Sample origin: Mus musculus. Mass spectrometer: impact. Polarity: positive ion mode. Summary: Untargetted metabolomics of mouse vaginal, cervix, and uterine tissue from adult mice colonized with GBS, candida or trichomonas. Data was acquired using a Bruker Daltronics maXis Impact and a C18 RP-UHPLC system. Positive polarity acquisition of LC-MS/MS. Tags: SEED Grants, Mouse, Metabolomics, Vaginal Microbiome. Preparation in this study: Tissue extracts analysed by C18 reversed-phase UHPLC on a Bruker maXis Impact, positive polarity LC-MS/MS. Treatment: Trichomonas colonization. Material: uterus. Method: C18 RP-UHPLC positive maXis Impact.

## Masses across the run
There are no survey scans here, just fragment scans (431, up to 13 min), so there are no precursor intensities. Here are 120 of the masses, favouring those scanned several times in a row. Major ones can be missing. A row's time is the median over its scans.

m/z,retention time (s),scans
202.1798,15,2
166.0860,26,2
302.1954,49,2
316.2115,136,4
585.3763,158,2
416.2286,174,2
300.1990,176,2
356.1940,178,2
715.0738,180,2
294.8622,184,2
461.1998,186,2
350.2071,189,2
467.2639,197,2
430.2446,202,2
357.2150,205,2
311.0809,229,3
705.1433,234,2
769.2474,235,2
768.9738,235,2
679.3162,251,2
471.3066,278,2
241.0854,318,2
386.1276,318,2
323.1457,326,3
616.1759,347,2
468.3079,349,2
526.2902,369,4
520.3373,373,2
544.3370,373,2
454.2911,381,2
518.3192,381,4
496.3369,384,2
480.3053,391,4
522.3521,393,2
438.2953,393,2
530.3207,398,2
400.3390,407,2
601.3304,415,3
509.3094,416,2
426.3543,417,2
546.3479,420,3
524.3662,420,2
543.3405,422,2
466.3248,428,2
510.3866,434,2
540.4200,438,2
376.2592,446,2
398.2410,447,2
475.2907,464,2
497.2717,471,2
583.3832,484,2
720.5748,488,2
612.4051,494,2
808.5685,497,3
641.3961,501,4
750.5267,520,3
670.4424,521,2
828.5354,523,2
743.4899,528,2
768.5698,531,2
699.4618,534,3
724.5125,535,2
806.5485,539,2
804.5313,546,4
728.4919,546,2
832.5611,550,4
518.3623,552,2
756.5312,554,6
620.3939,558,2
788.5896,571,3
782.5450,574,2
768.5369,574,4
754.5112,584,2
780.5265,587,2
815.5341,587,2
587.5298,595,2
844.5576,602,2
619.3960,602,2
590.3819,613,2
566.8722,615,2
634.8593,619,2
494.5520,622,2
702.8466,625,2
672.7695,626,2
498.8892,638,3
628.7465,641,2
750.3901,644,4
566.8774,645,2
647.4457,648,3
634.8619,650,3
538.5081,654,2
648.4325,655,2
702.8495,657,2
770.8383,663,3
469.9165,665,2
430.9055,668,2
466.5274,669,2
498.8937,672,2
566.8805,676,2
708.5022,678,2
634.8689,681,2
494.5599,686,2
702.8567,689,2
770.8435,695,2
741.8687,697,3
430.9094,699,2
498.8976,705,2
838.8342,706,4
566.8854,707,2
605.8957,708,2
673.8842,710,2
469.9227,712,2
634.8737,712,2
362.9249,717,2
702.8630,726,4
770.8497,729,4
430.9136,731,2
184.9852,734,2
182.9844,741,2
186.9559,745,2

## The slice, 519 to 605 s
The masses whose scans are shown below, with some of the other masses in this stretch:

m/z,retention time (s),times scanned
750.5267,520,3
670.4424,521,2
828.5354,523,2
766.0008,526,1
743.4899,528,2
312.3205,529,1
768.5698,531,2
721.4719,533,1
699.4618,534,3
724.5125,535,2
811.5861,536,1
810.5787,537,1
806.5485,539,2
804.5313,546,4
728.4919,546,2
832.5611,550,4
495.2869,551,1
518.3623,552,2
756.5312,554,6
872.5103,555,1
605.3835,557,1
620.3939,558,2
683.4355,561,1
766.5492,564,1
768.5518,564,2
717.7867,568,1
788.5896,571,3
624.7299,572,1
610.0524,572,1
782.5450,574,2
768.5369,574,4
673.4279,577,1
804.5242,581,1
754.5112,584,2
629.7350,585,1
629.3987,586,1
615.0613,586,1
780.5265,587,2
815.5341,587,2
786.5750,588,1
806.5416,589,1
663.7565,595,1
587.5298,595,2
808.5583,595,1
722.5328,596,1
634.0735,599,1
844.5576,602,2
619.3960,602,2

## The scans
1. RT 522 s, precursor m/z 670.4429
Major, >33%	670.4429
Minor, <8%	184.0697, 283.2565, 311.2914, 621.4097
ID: Best ion formula, uncertain: C36H65NO8P+. A better scan would help confirm this.
Peaks: 670.4429: precursor | 311.2914: C20H39O2+

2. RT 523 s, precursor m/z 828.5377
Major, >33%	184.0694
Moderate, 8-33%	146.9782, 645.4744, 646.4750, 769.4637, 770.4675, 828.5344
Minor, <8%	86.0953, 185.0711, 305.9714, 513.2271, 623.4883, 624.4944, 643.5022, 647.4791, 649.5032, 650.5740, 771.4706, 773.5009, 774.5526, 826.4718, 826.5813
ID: Best ion formula, uncertain: C46H80NNaO8P+. A better scan would help confirm this.
Peaks: 770.4675: C42H70NNaO8P+ loss of C4H10

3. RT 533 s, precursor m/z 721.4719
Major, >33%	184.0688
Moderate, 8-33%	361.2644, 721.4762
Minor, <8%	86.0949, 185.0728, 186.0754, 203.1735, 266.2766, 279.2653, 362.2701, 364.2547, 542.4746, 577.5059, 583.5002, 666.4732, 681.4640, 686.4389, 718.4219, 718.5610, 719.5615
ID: The ion is C39H71NaO8P+. This ion alone may not settle the call.

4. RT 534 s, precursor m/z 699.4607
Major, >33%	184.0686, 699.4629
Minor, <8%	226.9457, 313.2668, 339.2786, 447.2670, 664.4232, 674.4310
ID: Best ion formula, uncertain: C37H68N2O8P+. A better scan would help confirm this.

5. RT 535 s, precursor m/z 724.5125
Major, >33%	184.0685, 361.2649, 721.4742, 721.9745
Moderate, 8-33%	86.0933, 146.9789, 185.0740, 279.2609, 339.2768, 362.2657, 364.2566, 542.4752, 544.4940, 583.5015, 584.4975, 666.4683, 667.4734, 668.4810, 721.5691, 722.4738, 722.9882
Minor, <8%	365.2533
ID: Best ion formula, uncertain: C39H76NNaO7P+. This ion alone may not settle the call.

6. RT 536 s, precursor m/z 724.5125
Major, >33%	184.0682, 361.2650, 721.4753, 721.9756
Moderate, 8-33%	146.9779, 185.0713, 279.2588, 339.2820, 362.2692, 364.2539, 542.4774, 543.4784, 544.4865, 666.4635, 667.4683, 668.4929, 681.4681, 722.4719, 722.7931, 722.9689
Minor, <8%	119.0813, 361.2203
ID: Best ion formula, uncertain: C39H76NNaO7P+. This ion alone may not settle the call.
Peaks: 543.4784: C36H63O3+

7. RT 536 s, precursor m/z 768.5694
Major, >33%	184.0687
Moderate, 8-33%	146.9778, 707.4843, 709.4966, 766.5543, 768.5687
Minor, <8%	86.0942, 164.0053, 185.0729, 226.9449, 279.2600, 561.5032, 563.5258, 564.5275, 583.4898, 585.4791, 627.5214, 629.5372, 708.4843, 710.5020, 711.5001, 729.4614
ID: Neutral losses: C3H9N to 709.4966. Small ions: 86.0942 C5H12N+.

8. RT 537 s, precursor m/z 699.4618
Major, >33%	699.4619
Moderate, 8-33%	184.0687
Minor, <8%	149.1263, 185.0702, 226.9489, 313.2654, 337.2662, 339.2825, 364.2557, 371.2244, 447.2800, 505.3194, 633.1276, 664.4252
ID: Best ion formula, uncertain: C37H68N2O8P+. A better scan would help confirm this.

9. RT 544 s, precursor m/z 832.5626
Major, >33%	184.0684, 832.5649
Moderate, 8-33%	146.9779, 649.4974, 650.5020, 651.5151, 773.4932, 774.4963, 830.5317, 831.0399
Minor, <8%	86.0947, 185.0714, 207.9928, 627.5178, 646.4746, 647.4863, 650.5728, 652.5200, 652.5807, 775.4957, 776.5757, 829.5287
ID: Neutral losses: C3H9N to 773.4932. Small ions: 86.0947 C5H12N+.

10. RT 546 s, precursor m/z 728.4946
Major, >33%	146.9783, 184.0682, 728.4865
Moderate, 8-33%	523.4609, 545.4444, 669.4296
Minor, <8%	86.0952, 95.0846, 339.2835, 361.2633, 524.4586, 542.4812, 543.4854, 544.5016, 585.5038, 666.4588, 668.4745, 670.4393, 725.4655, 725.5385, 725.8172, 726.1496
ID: Neutral losses: C2H4O2 to 668.4745. Small ions: 86.0952 C5H12N+.

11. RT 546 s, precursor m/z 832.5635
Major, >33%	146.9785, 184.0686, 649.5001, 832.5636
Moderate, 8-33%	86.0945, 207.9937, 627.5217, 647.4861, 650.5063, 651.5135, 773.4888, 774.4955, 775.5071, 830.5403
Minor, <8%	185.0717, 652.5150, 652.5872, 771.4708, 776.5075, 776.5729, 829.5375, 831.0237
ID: Neutral losses: C3H9N to 773.4888. Small ions: 86.0945 C5H12N+.

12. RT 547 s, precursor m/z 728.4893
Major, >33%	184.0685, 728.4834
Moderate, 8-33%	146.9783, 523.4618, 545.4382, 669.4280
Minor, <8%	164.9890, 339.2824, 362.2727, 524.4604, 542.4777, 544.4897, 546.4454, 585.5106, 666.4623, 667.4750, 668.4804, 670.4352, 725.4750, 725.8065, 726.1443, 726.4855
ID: Best ion formula, uncertain: C39H71NO9P+. A better scan would help confirm this.

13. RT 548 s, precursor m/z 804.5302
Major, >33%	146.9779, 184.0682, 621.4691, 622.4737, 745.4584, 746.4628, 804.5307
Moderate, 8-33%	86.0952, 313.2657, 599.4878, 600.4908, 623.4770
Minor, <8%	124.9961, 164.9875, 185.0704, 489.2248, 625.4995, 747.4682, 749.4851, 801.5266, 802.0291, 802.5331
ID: Neutral losses: C3H9N to 745.4584. Small ions: 86.0952 C5H12N+.

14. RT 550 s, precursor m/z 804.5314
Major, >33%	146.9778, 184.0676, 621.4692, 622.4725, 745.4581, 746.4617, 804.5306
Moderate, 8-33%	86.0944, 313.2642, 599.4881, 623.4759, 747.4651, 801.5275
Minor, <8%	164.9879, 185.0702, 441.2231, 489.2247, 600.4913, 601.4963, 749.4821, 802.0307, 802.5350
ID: Neutral losses: C3H9N to 745.4581. Small ions: 86.0944 C5H12N+.

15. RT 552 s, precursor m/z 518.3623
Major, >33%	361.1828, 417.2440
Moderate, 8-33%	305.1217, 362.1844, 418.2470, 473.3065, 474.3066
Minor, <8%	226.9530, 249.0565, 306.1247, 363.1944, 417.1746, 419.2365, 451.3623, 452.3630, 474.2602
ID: Ranked ion formulas (unconfirmed): C31H52NO3S+ 0.10. Neutral losses: C2H7N to 473.3065.

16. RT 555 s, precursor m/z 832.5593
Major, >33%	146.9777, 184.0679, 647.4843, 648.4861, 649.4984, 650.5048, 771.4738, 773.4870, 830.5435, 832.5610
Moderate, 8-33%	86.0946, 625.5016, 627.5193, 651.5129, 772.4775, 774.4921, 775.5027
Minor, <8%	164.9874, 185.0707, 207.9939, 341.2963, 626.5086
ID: Neutral losses: C3H9N to 773.4870. Small ions: 86.0946 C5H12N+. Commonly read as 86.0946 (leucine or isoleucine immonium), though other structures fit.

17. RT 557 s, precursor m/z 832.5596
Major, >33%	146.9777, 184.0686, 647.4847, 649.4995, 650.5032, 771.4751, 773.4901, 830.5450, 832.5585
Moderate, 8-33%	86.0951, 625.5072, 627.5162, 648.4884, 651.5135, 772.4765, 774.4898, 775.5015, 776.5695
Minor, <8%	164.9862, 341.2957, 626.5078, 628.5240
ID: Neutral losses: C3H9N to 773.4901. Small ions: 86.0951 C5H12N+. Commonly read as 86.0951 (leucine or isoleucine immonium), though other structures fit.

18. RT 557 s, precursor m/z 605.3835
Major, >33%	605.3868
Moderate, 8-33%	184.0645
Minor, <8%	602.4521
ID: A weak lead: PC 22:3, C30H54NO8P, [M+NH4]+. A better scan would help confirm this.

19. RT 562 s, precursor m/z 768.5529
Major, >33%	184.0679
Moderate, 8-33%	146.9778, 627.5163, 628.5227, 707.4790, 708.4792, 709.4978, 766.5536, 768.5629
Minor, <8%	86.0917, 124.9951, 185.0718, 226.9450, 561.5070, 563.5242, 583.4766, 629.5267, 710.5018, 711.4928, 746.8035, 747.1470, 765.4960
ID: Best ion formula, uncertain: C43H79NO8P+. A better scan would help confirm this. Some main peaks are unassigned, so the spectrum may be mixed.

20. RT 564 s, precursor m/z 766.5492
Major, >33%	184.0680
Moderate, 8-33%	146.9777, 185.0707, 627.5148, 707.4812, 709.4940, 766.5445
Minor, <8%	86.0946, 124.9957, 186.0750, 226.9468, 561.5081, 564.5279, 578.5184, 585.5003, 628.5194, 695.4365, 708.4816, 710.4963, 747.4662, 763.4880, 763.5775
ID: Best ion formula, uncertain: C40H81NO10P+. A better scan would help confirm this.

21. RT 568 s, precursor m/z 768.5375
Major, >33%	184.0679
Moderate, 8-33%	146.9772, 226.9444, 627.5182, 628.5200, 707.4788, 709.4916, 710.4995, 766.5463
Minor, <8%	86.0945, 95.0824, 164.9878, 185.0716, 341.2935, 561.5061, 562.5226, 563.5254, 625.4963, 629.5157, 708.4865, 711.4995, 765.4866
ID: Neutral losses: C2H8NO4P to 627.5182. Small ions: 86.0945 C5H12N+.

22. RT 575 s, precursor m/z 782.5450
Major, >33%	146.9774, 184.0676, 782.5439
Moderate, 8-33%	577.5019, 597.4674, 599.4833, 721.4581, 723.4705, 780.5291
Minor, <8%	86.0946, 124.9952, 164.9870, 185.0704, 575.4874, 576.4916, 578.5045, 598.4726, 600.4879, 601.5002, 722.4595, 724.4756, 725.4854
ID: Neutral losses: C3H9N to 723.4705. Small ions: 86.0946 C5H12N+.

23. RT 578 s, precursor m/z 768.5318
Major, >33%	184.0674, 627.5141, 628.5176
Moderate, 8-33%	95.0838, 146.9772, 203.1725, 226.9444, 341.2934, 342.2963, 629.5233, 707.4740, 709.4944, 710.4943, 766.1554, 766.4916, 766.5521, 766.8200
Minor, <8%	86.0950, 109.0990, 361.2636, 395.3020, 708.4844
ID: Neutral losses: C2H8NO4P to 627.5141. Small ions: 86.0950 C5H12N+.

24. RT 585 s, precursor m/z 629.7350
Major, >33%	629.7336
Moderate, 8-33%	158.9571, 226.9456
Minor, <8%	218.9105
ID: Likely inorganic or metal-containing ion.

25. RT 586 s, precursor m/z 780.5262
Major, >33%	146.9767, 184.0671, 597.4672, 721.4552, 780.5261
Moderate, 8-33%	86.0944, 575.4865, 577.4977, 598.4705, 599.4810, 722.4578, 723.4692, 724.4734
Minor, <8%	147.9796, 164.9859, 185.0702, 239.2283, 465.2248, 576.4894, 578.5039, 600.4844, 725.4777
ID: Neutral losses: C3H9N to 721.4552. Small ions: 86.0944 C5H12N+.

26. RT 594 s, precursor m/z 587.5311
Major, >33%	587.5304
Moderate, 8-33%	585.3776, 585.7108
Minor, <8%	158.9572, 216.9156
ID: Likely inorganic or metal-containing ion. A better scan would help confirm this.

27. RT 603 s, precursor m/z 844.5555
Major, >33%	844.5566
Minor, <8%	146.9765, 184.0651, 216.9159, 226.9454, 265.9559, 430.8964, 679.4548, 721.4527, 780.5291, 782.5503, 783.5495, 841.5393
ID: Best ion formula, uncertain: C45H83NO11P+. A better scan would help confirm this.
Peaks: 844.5566: precursor | 721.4527: C37H70O11P+ loss of C8H13N

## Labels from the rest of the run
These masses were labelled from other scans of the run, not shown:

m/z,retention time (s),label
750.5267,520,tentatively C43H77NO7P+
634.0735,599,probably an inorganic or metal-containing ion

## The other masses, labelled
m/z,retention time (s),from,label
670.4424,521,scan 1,tentatively C36H65NO8P+
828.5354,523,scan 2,tentatively C46H80NNaO8P+
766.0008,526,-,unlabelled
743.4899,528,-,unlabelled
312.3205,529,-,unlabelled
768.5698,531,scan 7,unlabelled
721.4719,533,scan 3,probably C39H71NaO8P+
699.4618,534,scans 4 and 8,tentatively C37H68N2O8P+
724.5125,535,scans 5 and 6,tentatively C39H76NNaO7P+
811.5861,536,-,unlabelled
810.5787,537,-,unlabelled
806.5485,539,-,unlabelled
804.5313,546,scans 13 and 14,unlabelled
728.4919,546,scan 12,tentatively C39H71NO9P+
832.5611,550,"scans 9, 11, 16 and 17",unlabelled
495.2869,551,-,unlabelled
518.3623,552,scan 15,unlabelled
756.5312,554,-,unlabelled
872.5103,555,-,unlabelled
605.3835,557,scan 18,"tentatively PC 22:3, C30H54NO8P [M+NH4]+"
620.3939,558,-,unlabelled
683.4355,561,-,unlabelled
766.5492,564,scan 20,tentatively C40H81NO10P+
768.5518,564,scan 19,tentatively C43H79NO8P+ (the spectrum may be mixed)
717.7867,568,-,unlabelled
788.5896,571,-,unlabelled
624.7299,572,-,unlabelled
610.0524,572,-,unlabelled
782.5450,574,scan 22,unlabelled
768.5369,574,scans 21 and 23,unlabelled
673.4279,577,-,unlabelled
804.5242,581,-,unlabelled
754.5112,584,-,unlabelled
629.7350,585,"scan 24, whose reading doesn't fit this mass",unlabelled
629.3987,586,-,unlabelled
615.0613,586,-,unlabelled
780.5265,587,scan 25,unlabelled
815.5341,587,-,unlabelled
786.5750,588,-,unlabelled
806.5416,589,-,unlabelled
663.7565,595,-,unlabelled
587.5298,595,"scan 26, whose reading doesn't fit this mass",unlabelled
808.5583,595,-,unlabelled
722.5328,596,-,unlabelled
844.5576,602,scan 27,tentatively C45H83NO11P+
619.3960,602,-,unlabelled